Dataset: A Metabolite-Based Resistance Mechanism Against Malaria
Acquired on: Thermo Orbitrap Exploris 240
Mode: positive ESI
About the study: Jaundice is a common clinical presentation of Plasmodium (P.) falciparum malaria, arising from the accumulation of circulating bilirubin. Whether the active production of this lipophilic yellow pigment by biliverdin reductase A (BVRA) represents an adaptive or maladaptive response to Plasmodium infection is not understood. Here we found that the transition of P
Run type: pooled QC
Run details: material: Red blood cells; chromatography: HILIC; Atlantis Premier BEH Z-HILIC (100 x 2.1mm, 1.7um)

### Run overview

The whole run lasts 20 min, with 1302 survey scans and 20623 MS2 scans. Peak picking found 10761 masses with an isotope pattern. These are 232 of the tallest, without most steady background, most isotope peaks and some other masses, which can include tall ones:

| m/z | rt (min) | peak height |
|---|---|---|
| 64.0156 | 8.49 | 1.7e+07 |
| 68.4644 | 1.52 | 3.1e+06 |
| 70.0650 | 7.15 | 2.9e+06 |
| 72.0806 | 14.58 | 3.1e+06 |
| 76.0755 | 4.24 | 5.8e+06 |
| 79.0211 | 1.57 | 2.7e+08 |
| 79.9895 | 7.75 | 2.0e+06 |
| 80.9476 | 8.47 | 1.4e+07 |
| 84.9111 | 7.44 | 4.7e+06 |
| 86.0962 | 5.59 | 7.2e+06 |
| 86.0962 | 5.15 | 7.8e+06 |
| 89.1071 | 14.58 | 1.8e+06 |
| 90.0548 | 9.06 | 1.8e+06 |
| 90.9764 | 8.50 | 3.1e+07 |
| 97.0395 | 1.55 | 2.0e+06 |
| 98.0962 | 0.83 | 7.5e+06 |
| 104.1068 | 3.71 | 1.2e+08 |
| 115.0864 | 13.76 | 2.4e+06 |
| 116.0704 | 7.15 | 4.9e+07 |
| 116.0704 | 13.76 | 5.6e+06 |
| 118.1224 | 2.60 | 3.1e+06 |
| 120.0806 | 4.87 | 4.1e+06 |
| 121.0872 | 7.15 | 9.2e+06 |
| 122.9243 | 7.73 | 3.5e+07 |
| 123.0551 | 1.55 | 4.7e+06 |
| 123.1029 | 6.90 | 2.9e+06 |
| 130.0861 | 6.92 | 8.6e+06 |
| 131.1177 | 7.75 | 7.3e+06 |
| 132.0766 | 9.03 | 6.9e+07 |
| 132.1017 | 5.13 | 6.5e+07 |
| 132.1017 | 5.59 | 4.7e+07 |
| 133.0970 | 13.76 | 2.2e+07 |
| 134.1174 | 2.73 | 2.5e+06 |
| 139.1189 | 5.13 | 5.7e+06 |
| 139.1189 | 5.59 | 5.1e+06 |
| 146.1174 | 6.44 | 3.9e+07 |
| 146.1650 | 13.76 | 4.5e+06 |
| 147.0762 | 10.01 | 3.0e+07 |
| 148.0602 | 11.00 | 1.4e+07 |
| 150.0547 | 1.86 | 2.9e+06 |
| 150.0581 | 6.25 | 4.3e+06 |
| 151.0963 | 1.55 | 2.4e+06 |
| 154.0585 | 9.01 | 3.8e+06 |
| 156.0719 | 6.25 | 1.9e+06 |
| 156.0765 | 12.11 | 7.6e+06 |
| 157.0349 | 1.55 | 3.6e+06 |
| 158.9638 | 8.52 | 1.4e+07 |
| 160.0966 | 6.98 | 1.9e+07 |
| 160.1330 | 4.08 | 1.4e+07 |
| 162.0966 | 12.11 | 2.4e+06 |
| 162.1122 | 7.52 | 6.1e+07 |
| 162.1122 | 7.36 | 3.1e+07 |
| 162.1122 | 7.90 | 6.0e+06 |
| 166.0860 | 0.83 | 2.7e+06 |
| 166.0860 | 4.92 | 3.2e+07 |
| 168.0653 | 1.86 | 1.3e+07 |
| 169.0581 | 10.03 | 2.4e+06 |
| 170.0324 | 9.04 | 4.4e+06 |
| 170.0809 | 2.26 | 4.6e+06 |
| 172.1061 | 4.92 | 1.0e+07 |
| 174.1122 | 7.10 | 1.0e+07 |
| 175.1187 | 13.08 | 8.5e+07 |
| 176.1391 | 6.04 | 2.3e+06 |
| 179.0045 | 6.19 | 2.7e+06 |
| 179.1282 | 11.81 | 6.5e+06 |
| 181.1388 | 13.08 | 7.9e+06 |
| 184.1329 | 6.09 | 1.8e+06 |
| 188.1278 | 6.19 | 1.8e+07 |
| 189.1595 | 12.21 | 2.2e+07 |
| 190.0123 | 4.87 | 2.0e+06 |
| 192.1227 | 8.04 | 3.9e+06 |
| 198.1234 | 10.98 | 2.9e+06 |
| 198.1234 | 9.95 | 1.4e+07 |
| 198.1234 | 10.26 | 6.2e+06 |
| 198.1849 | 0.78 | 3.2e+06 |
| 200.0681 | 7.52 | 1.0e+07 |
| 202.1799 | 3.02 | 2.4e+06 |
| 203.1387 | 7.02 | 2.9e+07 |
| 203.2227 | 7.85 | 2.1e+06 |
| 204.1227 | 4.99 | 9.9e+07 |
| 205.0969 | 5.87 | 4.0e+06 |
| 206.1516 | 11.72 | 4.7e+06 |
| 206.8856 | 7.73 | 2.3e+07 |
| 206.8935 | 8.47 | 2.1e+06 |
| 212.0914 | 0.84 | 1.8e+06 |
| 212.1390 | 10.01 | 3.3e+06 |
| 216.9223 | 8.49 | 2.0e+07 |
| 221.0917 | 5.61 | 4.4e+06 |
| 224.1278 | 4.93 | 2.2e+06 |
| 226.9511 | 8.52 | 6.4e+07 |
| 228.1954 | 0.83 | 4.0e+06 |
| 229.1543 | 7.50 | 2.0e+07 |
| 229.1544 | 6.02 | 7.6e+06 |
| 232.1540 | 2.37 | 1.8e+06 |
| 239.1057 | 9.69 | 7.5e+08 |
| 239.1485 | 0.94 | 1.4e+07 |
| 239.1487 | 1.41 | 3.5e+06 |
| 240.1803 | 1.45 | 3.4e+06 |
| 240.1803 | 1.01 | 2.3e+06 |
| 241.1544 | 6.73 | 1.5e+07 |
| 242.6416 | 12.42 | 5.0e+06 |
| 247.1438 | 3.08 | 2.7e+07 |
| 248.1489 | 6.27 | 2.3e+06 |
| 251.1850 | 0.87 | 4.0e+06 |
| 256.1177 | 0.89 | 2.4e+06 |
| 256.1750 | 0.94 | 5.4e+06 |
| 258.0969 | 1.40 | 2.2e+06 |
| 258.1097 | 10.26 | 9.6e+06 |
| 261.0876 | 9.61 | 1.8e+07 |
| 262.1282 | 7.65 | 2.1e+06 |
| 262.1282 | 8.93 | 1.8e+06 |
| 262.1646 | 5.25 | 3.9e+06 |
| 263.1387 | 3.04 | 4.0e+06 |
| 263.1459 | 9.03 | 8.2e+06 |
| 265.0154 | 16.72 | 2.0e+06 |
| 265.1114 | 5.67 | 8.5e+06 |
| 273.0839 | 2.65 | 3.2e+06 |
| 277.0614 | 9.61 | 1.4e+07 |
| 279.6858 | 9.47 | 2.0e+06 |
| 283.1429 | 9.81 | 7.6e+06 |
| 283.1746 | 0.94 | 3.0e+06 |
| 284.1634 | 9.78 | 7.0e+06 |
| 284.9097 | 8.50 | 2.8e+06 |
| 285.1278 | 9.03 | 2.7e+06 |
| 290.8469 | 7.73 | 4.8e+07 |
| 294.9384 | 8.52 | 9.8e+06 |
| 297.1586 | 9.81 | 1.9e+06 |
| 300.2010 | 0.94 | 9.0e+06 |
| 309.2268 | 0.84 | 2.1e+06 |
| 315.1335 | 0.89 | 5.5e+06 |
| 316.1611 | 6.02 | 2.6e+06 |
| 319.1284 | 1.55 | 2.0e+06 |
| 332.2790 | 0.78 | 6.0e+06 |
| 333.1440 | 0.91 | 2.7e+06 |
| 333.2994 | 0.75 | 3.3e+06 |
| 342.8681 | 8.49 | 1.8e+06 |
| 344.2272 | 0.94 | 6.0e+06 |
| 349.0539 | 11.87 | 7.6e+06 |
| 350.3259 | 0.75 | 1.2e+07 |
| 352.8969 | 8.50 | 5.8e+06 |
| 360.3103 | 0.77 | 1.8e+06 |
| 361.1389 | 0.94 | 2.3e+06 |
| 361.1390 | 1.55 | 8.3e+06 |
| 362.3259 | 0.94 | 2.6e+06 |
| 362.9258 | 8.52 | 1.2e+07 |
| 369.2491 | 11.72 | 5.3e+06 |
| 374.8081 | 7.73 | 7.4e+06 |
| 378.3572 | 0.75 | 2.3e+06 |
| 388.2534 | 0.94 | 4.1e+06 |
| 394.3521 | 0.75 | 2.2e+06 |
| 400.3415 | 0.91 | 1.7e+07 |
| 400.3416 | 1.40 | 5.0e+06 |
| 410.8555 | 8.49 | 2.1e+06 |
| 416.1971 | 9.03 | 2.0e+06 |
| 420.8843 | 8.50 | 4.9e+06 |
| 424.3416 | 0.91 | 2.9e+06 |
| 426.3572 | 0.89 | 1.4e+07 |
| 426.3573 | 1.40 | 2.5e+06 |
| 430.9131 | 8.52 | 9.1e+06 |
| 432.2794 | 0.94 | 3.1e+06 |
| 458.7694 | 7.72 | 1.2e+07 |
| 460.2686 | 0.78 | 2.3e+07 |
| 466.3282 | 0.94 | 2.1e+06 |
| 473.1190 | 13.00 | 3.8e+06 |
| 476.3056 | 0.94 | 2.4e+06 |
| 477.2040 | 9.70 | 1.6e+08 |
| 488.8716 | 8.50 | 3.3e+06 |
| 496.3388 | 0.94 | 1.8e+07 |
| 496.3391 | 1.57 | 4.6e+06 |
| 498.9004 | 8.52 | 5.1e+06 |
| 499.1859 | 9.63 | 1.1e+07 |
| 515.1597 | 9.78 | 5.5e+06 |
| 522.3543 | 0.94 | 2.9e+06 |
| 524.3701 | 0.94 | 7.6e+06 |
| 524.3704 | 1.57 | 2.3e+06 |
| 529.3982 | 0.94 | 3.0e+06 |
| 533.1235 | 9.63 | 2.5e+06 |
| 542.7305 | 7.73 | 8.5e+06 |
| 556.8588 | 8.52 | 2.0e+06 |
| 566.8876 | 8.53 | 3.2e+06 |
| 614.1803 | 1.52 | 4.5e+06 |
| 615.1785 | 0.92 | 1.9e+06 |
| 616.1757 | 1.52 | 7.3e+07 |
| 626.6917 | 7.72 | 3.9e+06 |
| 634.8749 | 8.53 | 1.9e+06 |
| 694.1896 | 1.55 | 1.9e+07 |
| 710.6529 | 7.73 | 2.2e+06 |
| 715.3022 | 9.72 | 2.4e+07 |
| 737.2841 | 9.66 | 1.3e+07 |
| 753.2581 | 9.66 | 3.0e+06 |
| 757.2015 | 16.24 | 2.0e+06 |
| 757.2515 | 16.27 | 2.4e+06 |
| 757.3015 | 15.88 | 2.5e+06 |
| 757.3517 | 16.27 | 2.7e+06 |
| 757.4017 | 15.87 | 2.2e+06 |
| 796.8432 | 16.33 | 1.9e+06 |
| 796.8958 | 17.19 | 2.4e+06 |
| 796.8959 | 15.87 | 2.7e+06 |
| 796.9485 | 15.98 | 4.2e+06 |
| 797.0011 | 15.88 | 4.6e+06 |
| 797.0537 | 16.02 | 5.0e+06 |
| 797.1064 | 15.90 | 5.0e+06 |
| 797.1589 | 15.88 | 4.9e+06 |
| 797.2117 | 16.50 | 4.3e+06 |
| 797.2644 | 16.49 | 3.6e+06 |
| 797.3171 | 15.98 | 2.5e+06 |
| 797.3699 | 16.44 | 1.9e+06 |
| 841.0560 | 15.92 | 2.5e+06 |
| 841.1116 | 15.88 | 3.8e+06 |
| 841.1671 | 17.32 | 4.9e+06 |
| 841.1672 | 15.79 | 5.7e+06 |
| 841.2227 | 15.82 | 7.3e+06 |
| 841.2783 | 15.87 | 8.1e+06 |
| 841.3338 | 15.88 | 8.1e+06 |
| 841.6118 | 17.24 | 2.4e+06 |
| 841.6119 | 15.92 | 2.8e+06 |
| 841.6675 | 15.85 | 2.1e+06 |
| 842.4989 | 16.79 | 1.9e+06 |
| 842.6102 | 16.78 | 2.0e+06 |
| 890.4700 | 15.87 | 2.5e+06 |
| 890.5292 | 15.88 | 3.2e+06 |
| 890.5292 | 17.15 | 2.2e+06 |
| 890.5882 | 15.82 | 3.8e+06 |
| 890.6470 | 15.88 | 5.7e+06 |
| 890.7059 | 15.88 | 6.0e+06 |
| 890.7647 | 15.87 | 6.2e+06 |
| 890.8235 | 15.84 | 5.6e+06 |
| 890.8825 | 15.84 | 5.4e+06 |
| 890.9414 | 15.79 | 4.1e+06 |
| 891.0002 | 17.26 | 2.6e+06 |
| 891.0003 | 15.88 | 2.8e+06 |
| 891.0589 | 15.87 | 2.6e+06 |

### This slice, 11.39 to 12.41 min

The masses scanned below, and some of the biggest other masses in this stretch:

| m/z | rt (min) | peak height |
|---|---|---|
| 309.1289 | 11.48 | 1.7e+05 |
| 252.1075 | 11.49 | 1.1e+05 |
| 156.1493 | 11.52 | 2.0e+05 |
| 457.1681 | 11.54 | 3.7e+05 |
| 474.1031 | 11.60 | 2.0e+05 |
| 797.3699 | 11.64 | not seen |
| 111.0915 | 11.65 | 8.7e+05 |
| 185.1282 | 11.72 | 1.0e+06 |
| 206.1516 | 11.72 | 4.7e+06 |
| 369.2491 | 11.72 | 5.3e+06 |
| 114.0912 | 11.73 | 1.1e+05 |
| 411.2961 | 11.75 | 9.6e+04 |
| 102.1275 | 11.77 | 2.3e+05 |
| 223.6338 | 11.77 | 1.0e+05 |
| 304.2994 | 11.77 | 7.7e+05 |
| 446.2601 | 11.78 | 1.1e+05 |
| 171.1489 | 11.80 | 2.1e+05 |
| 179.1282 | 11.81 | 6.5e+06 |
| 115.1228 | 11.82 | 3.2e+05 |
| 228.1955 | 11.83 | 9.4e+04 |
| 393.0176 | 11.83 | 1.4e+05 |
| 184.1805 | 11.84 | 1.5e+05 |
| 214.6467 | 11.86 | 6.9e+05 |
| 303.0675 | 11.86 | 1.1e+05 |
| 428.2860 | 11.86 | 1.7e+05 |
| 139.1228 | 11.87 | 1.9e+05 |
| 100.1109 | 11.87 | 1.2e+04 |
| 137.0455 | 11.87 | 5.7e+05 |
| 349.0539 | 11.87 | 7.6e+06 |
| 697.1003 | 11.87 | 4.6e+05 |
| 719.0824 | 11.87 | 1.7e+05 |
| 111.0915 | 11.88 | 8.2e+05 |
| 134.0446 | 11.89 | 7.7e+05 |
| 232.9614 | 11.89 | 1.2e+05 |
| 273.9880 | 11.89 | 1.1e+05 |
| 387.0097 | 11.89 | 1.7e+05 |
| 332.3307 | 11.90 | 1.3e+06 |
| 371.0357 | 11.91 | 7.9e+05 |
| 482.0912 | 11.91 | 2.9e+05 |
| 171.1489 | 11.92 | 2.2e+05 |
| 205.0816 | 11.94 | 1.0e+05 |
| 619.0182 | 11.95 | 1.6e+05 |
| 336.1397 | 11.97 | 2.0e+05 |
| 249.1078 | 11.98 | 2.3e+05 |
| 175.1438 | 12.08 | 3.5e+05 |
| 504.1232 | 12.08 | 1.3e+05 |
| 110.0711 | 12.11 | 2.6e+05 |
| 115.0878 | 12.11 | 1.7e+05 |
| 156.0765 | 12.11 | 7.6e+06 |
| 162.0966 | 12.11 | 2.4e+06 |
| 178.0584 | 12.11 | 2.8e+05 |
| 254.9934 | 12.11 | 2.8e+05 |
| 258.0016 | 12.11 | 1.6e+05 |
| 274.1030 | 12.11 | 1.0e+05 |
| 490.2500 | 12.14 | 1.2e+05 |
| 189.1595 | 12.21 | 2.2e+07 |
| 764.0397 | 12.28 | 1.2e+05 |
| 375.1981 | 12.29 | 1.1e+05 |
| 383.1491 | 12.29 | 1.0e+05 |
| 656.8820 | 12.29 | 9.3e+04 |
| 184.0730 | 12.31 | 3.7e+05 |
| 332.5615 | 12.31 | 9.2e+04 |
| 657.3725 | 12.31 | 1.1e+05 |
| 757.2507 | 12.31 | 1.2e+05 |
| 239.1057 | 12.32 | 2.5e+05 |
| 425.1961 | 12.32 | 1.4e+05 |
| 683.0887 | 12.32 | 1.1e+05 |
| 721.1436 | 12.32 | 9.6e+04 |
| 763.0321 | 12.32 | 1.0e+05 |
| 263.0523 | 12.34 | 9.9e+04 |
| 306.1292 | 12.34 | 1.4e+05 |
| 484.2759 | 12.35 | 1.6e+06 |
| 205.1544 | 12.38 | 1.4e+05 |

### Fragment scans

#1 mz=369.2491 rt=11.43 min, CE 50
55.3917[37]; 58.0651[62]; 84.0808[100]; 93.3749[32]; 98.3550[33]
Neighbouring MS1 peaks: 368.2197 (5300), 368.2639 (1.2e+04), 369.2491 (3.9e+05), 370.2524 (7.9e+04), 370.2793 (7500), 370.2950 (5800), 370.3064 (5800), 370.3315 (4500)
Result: Ion formula probably C18H33N4O4+. This scan alone may not settle the call.
Peaks: 84.0808 = C5H10N+ | 58.0651 = C3H8N+

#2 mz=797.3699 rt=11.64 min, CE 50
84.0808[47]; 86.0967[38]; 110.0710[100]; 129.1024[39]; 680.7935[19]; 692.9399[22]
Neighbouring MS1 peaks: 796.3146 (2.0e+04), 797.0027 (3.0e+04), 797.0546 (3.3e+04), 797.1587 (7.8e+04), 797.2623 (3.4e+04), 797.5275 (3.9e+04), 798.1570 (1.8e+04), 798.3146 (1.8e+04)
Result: Small ions: 129.1024 C6H13N2O+, 110.0710 C5H8N3+, 86.0967 C5H12N+, 84.0808 C5H10N+.

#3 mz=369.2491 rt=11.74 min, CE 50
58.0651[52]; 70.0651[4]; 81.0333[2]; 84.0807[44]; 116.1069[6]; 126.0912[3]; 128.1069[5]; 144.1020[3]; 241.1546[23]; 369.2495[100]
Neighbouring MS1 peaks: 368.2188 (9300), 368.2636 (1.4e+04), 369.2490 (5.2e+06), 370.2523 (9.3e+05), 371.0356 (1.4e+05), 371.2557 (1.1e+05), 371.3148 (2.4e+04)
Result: Ion formula probably C18H33N4O4+.
Peaks: 369.2495 = C18H33N4O4+ precursor | 241.1546 = C12H21N2O3+ | 144.1020 = C7H14NO2+ | 128.1069 = C7H14NO+ | 126.0912 = C7H12NO+ | 116.1069 = C6H14NO+ | 84.0807 = C5H10N+ | 81.0333 = C5H5O+ | 70.0651 = C4H8N+ | 58.0651 = C3H8N+

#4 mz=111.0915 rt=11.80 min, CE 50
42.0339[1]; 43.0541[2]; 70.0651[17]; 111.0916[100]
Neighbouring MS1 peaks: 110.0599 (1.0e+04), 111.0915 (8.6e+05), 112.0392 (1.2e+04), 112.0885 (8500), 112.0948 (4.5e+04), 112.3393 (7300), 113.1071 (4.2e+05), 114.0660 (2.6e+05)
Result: Ion formula C6H11N2+; adduct and structure open.
Peaks: 111.0916 = C6H11N2+ precursor | 70.0651 = C4H8N+ loss of C2H3N | 43.0541 = C3H7+ loss of C3H4N2 | 42.0339 = C2H4N+ loss of C4H7N

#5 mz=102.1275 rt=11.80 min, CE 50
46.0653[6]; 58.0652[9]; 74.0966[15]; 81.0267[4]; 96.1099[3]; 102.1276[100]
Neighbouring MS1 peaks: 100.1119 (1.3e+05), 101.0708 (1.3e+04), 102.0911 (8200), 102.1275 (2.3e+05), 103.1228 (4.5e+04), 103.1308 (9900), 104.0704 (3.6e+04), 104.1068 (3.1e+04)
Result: Ion formula C6H16N+; adduct and structure open.
Peaks: 102.1276 = C6H16N+ precursor | 74.0966 = C4H12N+ loss of C2H4 | 58.0652 = C3H8N+ loss of C3H8 | 46.0653 = C2H8N+ loss of C4H8

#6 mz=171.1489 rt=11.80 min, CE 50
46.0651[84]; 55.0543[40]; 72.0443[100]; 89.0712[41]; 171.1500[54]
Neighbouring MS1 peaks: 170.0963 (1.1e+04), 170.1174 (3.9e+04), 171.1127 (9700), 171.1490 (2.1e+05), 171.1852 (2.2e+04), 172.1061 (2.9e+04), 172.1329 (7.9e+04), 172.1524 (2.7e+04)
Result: Likely formula C9H18N2O ([M+H]+, ion C9H19N2O+).
Peaks: 171.1500 = C9H19N2O+ precursor | 89.0712 = C3H9N2O+ loss of C6H10 | 72.0443 = C3H6NO+ loss of C6H13N | 55.0543 = C4H7+ | 46.0651 = C2H8N+
Ranked candidates for C9H18N2O [M+H]+: 3-Cyclohexyl-1,1-dimethylurea, CN(C)C(=O)NC1CCCCC1 0.31 | something else 0.69

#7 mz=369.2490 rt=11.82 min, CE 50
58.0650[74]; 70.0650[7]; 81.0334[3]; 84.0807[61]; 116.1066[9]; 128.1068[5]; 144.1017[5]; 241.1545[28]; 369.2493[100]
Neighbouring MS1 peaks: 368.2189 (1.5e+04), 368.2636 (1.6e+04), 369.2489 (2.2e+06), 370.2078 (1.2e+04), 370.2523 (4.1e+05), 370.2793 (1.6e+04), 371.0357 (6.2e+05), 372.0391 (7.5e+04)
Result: Ion formula probably C18H33N4O4+.
Peaks: 369.2493 = C18H33N4O4+ precursor | 241.1545 = C12H21N2O3+ | 144.1017 = C7H14NO2+ | 128.1068 = C7H14NO+ | 116.1066 = C6H14NO+ | 84.0807 = C5H10N+ | 81.0334 = C5H5O+ | 70.0650 = C4H8N+ | 58.0650 = C3H8N+

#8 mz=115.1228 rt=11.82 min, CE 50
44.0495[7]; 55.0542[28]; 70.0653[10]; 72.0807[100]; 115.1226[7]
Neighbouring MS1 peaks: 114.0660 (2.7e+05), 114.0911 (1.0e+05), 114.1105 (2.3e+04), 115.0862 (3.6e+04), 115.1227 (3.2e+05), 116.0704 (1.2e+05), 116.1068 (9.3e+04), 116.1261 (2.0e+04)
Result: Likely formula C6H14N2 ([M+H]+, ion C6H15N2+).
Peaks: 115.1226 = C6H15N2+ precursor | 72.0807 = C4H10N+ loss of C2H5N | 70.0653 = C4H8N+ loss of C2H7N | 55.0542 = C4H7+ loss of C2H8N2 | 44.0495 = C2H6N+ loss of C4H9N
Ranked candidates for C6H14N2 [M+H]+: 2,4,5-trimethylimidazolidine, CC1NC(C)C(C)N1 0.05 | 2-methyl-1,3-diazepane, CC1NCCCCN1 0.04 | N'-ethenylbutane-1,4-diamine, C=CNCCCCN 0.04 | 2-(aziridin-1-yl)-2-methylpropan-1-amine, CC(C)(CN)N1CC1 0.03 | something else 0.84

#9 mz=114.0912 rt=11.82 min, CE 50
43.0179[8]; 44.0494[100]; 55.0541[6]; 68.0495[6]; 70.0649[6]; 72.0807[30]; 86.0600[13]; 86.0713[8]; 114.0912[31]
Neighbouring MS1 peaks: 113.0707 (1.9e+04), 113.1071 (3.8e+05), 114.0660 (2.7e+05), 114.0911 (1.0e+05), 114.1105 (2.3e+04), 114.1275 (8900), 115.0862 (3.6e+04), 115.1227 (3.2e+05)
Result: Ion formula C6H12NO+; adduct and structure open.
Peaks: 114.0912 = C6H12NO+ precursor | 86.0600 = C4H8NO+ loss of C2H4 | 72.0807 = C4H10N+ loss of C2H2O | 70.0649 = C4H8N+ loss of C2H4O | 68.0495 = C4H6N+ loss of C2H6O | 55.0541 = C4H7+ loss of C2H5NO | 44.0494 = C2H6N+ loss of C4H6O | 43.0179 = C2H3O+ loss of C4H9N

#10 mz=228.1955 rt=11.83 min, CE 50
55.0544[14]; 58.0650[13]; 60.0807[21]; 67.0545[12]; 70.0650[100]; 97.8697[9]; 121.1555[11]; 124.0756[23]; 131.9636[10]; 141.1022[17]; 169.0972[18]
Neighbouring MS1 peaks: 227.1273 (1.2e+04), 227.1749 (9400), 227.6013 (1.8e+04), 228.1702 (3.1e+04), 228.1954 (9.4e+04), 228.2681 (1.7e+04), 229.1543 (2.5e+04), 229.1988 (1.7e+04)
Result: Ion formula C13H26NO2+; adduct and structure open.
Peaks: 124.0756 = C7H10NO+ | 70.0650 = C4H8N+ | 67.0545 = C5H7+ | 60.0807 = C3H10N+ | 58.0650 = C3H8N+ | 55.0544 = C4H7+

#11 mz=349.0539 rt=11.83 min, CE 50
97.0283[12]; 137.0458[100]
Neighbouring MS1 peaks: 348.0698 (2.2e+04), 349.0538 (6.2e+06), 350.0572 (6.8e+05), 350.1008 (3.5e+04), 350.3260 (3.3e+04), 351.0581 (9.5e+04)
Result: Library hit: Inosine-5'-monophosphate; C10H13N4O8P; [M+H]+; O=P(O)(O)OCC1OC(n2cnc3c(O)ncnc32)C(O)C1O.
Peaks: 137.0458 = C5H5N4O+ (piece *n1cnc2c(O)ncnc21) | 97.0283 = C5H5O2+

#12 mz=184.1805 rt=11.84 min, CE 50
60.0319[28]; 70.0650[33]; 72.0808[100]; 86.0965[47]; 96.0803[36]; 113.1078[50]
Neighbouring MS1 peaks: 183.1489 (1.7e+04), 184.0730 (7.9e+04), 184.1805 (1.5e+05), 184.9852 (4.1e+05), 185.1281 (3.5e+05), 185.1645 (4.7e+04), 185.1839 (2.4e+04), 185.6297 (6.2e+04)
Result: Ion formula C10H22N3+; adduct and structure open.
Peaks: 113.1078 = C6H13N2+ loss of C4H9N | 96.0803 = C6H10N+ loss of C4H12N2 | 86.0965 = C5H12N+ loss of C5H10N2 | 72.0808 = C4H10N+ | 70.0650 = C4H8N+

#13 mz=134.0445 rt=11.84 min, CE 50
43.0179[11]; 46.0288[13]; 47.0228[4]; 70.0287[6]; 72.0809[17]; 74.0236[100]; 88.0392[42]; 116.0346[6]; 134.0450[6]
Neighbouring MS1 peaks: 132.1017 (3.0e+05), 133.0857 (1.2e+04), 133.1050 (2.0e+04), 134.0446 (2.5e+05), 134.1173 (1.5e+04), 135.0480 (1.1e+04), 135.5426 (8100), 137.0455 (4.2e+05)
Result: Level 2: Aspartic acid | C4H7NO4 | [M+H]+ | NC(CC(=O)O)C(=O)O.
Peaks: 134.0450 = C4H8NO4+ precursor | 116.0346 = C4H6NO3+ loss of H2O | 88.0392 = C3H6NO2+ loss of CH2O2 | 74.0236 = C2H4NO2+ loss of C2H4O2 | 70.0287 = C3H4NO+ loss of CH2O2 + H2O | 46.0288 = CH4NO+ loss of C3H4O3 | 43.0179 = C2H3O+ loss of C2H5NO3

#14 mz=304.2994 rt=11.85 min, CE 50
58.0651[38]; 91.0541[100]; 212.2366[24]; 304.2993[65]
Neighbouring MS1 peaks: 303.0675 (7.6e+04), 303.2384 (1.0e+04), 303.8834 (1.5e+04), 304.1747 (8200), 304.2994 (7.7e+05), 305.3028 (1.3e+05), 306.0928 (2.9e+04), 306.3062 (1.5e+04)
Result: Ion formula C21H38N+; adduct and structure open. Class: Benzene and substituted derivatives.
Peaks: 304.2993 = C21H38N+ precursor | 212.2366 = C14H30N+ loss of C7H8 | 91.0541 = C7H7+ | 58.0651 = C3H8N+

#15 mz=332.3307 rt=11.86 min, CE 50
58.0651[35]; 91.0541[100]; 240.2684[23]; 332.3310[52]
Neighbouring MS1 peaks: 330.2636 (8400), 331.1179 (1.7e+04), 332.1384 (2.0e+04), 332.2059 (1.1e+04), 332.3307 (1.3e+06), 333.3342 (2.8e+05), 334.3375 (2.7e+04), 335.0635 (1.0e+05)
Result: [M]+ of C23H42N: Benzyl-dimethyl-tetradecylammonium, CCCCCCCCCCCCCC[N+](C)(C)Cc1ccccc1, or an isomer much like it.
Peaks: 332.3310 = C23H42N+ precursor | 240.2684 = C16H34N+ loss of C7H8 | 91.0541 = C7H7+ | 58.0651 = C3H8N+

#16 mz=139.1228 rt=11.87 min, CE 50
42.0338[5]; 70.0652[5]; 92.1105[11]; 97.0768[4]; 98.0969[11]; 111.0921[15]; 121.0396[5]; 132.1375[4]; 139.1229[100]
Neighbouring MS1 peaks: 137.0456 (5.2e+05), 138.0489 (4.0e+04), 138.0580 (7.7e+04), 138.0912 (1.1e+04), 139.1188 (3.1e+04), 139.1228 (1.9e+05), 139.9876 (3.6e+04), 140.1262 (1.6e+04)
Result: Ion formula C8H15N2+; adduct and structure open.
Peaks: 139.1229 = C8H15N2+ precursor | 111.0921 = C6H11N2+ loss of C2H4 | 98.0969 = C6H12N+ loss of C2H3N | 97.0768 = C5H9N2+ loss of C3H6 | 70.0652 = C4H8N+ loss of C4H7N | 42.0338 = C2H4N+ loss of C6H11N

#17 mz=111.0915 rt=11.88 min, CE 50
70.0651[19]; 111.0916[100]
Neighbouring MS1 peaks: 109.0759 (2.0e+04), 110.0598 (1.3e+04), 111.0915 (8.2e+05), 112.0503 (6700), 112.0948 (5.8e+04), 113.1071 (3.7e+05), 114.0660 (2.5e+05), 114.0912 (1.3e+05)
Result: Ion formula C6H11N2+; adduct and structure open.
Peaks: 111.0916 = C6H11N2+ precursor | 70.0651 = C4H8N+ loss of C2H3N

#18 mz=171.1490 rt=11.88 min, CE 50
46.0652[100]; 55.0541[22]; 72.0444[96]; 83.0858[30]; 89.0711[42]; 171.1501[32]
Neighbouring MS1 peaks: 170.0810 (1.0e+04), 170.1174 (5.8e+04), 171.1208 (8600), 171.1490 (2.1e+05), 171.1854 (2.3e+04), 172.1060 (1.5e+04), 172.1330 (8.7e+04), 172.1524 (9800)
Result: [M+H]+ of C9H18N2O: 3-Cyclohexyl-1,1-dimethylurea, CN(C)C(=O)NC1CCCCC1.
Peaks: 171.1501 = C9H19N2O+ precursor | 89.0711 = C3H9N2O+ loss of C6H10 | 83.0858 = C6H11+ (piece *C1CCCCC1) | 72.0444 = C3H6NO+ loss of C6H13N | 55.0541 = C4H7+ | 46.0652 = C2H8N+
Ranked candidates for C9H18N2O [M+H]+: 3-Cyclohexyl-1,1-dimethylurea, CN(C)C(=O)NC1CCCCC1 0.92 | something else 0.08

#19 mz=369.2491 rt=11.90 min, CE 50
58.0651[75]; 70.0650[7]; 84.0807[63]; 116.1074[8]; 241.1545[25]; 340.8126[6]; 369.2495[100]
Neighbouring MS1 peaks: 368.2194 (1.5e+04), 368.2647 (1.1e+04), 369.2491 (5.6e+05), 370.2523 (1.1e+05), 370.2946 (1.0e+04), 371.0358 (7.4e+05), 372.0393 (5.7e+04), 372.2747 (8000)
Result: Ion formula probably C18H33N4O4+.
Peaks: 369.2495 = C18H33N4O4+ precursor | 241.1545 = C12H21N2O3+ | 116.1074 = C6H14NO+ | 84.0807 = C5H10N+ | 70.0650 = C4H8N+ | 58.0651 = C3H8N+

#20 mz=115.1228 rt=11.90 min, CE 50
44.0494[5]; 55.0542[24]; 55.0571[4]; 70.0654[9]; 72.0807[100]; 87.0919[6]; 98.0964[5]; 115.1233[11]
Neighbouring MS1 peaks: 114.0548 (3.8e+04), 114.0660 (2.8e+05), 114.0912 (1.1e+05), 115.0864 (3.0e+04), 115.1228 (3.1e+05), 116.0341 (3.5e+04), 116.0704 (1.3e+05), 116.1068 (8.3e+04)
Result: Likely formula C6H14N2 ([M+H]+, ion C6H15N2+).
Peaks: 115.1233 = C6H15N2+ precursor | 98.0964 = C6H12N+ loss of NH3 | 87.0919 = C4H11N2+ loss of C2H4 | 72.0807 = C4H10N+ loss of C2H5N | 70.0654 = C4H8N+ loss of C2H7N | 55.0542 = C4H7+ loss of C2H8N2 | 44.0494 = C2H6N+ loss of C4H9N
Ranked candidates for C6H14N2 [M+H]+: 2,4,5-trimethylimidazolidine, CC1NC(C)C(C)N1 0.05 | 2-methyl-1,3-diazepane, CC1NCCCCN1 0.04 | N'-ethenylbutane-1,4-diamine, C=CNCCCCN 0.04 | 2-(aziridin-1-yl)-2-methylpropan-1-amine, CC(C)(CN)N1CC1 0.03 | something else 0.84

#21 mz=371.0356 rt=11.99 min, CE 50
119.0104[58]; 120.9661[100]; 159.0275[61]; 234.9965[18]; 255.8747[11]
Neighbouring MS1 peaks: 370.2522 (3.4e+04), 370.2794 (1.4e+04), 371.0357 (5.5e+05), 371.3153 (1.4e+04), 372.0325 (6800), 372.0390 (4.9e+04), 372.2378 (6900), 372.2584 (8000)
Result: Comes out with scan 11, and together they fit one molecule, C10H13N4O8P, as [M+H]+ there and [M+Na]+ here. [M+Na]+ of C10H13N4O8P, probably Inosine-5'-monophosphate, O=c1nc[nH]c2c1ncn2C1OC(COP(=O)(O)O)C(O)C1O.

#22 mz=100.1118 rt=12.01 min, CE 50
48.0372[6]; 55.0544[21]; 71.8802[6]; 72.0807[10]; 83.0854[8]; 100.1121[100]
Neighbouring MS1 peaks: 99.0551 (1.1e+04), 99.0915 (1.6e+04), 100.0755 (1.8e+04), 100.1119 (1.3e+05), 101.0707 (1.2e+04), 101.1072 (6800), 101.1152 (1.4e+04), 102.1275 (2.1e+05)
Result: Likely formula C6H13N ([M+H]+, ion C6H14N+).
Peaks: 100.1121 = C6H14N+ precursor | 83.0854 = C6H11+ loss of NH3 | 72.0807 = C4H10N+ loss of C2H4 | 55.0544 = C4H7+ loss of C2H7N
Ranked candidates for C6H13N [M+H]+: Cyclohexylamine, NC1CCCCC1 0.18 | Hexamethyleneimine, C1CCCNCC1 0.07 | 1,2-dimethylcyclobutan-1-amine, CC1CCC1(C)N 0.06 | something else 0.69

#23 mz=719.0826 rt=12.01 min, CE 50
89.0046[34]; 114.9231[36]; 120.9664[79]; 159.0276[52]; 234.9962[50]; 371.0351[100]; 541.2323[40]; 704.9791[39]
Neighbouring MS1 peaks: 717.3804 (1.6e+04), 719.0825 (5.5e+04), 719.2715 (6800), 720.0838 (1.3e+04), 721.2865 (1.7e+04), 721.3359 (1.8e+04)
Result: Comes out with scan 11, and together they fit one molecule, C10H13N4O8P, as [M+H]+ there and [2M+Na]+ here. The ion is then C20H26N8NaO16P2+.

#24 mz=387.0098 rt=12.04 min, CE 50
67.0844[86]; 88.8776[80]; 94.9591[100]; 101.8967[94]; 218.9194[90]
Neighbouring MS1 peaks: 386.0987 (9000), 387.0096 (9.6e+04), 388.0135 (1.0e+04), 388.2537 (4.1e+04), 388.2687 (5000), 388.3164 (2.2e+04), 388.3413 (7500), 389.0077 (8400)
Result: This mass peaks at the same time as that of scan 11, and together they fit one molecule, C10H13N4O8P, as [M+H]+ there and [M+K]+ here. The ion is then C10H13KN4O8P+.

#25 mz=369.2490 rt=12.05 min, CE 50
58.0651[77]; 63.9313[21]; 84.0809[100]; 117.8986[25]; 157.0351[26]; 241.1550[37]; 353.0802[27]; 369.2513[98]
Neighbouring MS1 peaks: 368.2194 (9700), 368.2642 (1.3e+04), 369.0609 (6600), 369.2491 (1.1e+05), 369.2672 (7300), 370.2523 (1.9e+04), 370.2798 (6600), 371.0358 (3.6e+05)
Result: Ion formula probably C18H33N4O4+. This scan alone may not settle the call.
Peaks: 369.2513 = C18H33N4O4+ precursor | 241.1550 = C12H21N2O3+ | 157.0351 = C4H5N4O3+ | 84.0809 = C5H10N+ | 58.0651 = C3H8N+

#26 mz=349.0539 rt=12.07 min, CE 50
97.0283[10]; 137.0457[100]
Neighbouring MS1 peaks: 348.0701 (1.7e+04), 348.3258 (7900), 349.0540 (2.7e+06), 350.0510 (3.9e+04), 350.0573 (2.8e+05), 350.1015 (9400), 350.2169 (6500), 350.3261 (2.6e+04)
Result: [M+H]+ of C10H13N4O8P, probably Inosine-5'-monophosphate, O=c1nc[nH]c2c1ncn2C1OC(COP(=O)(O)O)C(O)C1O.
Peaks: 137.0457 = C5H5N4O+ (piece *n1cnc2c(=O)nc[nH]c21) | 97.0283 = C5H5O2+
Ranked candidates for C10H13N4O8P [M+H]+: Inosine-5'-monophosphate, O=c1nc[nH]c2c1ncn2C1OC(COP(=O)(O)O)C(O)C1O 0.88 | something else 0.12

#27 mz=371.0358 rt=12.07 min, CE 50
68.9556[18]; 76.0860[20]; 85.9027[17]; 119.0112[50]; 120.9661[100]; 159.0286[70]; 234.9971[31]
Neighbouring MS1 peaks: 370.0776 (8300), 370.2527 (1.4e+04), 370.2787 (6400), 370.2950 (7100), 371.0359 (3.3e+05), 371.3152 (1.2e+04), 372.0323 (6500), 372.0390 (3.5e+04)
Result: This mass peaks at the same time as that of scan 11, and together they fit one molecule, C10H13N4O8P, as [M+H]+ there and [M+Na]+ here. [M+Na]+ of C10H13N4O8P, probably Inosine-5'-monophosphate, O=c1nc[nH]c2c1ncn2C1OC(COP(=O)(O)O)C(O)C1O.
Peaks: 234.9971 = C5H9NaO7P+
Ranked candidates for C10H13N4O8P [M+Na]+: Inosine-5'-monophosphate, O=c1nc[nH]c2c1ncn2C1OC(COP(=O)(O)O)C(O)C1O 0.72 | something else 0.28

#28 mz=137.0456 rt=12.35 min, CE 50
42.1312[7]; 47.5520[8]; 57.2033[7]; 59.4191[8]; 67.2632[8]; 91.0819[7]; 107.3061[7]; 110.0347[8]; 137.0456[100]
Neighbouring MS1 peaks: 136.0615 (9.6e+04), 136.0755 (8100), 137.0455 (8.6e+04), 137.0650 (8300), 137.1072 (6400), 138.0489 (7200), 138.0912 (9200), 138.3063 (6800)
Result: This mass peaks at the same time as that of scan 11, whose fragments include this mass, so it may be a piece formed before the scan. Without that clue: Ion formula C5H5N4O+; adduct and structure open. This scan alone may not settle the call.

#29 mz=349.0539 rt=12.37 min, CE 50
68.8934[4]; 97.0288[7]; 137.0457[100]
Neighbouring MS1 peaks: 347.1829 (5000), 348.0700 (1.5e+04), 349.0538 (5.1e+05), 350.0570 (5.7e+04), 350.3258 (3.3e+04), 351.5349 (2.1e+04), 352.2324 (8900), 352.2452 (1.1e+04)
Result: [M+H]+ of C10H13N4O8P; probably Inosine-5'-monophosphate, O=c1nc[nH]c2c1ncn2C1OC(COP(=O)(O)O)C(O)C1O or a near isomer.
Peaks: 137.0457 = C5H5N4O+ | 97.0288 = C5H5O2+
Ranked candidates for C10H13N4O8P [M+H]+: Inosine-5'-monophosphate, O=c1nc[nH]c2c1ncn2C1OC(COP(=O)(O)O)C(O)C1O 0.30 | Inosine 2'-phosphate, O=c1nc[nH]c2c1ncn2C1OC(CO)C(O)C1OP(=O)(O)O 0.03 | something else 0.67

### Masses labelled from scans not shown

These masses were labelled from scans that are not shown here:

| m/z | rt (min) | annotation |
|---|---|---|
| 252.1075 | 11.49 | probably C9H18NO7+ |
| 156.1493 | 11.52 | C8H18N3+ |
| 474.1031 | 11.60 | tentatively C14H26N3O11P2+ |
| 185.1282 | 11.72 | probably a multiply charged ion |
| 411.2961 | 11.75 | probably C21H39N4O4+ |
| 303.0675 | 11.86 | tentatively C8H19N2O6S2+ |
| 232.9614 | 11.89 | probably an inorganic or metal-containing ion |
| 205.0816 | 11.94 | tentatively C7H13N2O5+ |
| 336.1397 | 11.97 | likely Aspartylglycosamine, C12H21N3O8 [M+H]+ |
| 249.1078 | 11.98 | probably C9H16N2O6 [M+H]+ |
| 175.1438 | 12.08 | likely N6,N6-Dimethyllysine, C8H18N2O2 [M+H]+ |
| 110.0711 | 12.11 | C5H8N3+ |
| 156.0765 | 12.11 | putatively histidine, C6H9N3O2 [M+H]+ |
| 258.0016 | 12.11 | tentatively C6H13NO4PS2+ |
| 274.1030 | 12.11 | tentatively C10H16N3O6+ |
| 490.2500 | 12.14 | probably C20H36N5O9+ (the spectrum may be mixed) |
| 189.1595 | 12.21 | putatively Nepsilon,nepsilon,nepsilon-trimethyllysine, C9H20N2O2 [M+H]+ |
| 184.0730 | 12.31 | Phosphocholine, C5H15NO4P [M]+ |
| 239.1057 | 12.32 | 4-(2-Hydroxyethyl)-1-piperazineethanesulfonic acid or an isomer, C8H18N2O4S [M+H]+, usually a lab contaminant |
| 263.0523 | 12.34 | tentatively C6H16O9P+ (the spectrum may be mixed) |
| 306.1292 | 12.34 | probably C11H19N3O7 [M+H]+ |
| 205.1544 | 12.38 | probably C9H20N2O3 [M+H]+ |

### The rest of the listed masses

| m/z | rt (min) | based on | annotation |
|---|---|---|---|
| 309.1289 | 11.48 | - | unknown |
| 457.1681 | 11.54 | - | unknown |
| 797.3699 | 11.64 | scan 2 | unknown |
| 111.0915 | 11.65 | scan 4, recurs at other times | C6H11N2+ (perhaps background, or a peak's tail) |
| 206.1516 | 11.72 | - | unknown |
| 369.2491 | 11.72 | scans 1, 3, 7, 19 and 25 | tentatively C18H33N4O4+ |
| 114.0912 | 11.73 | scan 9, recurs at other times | C6H12NO+ (perhaps background, or a peak's tail) |
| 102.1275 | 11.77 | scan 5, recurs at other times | C6H16N+ (perhaps background, or a peak's tail) |
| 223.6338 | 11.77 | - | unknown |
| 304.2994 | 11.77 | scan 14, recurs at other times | C21H38N+ (perhaps background, or a peak's tail) |
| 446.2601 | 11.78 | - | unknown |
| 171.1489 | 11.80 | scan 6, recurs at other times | probably C9H18N2O [M+H]+ (perhaps background, or a peak's tail) |
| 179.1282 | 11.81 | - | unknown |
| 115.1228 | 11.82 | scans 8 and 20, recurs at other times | probably C6H14N2 [M+H]+ (perhaps background, or a peak's tail) |
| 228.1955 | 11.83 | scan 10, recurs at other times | C13H26NO2+ (perhaps background, or a peak's tail) |
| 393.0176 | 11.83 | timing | probably [M+2Na-H]+ of the molecule that gives 349.0539 (putatively Inosine-5'-monophosphate) |
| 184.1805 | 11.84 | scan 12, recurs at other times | C10H22N3+ (perhaps background, or a peak's tail) |
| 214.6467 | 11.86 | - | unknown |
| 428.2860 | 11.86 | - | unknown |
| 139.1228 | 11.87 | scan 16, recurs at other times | C8H15N2+ (perhaps background, or a peak's tail) |
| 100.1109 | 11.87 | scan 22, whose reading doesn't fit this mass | unknown |
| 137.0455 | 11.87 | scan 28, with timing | C5H5N4O+, probably an in-source fragment of the molecule that gives 349.0539 (putatively Inosine-5'-monophosphate) |
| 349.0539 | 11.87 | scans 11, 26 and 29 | putatively Inosine-5'-monophosphate, C10H13N4O8P [M+H]+ |
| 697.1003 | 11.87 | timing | probably [2M+H]+ of the molecule that gives 349.0539 (putatively Inosine-5'-monophosphate) |
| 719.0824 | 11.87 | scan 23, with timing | probably [2M+Na]+ of the molecule that gives 349.0539 (putatively Inosine-5'-monophosphate) |
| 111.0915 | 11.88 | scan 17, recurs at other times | C6H11N2+ (perhaps background, or a peak's tail) |
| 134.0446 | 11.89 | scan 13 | putatively Aspartic acid, C4H7NO4 [M+H]+ |
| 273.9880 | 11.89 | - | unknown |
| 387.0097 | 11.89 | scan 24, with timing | probably [M+K]+ of the molecule that gives 349.0539 (putatively Inosine-5'-monophosphate) |
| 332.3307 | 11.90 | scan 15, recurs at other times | Benzyl-dimethyl-tetradecylammonium or an isomer, C23H42N [M]+, usually a lab contaminant (perhaps background, or a peak's tail) |
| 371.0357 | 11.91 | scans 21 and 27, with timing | probably [M+Na]+ of the molecule that gives 349.0539 (putatively Inosine-5'-monophosphate) |
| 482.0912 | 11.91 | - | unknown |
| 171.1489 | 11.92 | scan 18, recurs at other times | 3-Cyclohexyl-1,1-dimethylurea, C9H18N2O [M+H]+ (perhaps background, or a peak's tail) |
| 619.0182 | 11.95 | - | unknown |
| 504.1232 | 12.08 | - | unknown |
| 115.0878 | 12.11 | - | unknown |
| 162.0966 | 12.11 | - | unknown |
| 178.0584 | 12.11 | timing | probably [M+Na]+ of the molecule that gives 156.0765 (putatively histidine) |
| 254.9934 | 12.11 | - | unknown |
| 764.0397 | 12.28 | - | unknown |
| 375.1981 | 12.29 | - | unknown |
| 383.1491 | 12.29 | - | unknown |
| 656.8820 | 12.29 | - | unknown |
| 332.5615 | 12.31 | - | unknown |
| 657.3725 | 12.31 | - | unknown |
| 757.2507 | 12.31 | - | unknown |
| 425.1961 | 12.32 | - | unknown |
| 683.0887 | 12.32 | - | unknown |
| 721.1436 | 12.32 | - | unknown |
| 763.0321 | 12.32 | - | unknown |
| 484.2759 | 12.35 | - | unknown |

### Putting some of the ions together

- At 11.87 min, 7 masses probably come from one molecule, putatively Inosine-5'-monophosphate (C10H13N4O8P): 349.0539 [M+H]+, 371.0357 [M+Na]+, 387.0097 [M+K]+, 393.0176 [M+2Na-H]+, 697.1003 [2M+H]+, 719.0824 [2M+Na]+ and 137.0455 fragment.
- At 12.11 min, 2 masses probably come from one molecule, putatively histidine (C6H9N3O2): 156.0765 [M+H]+ and 178.0584 [M+Na]+.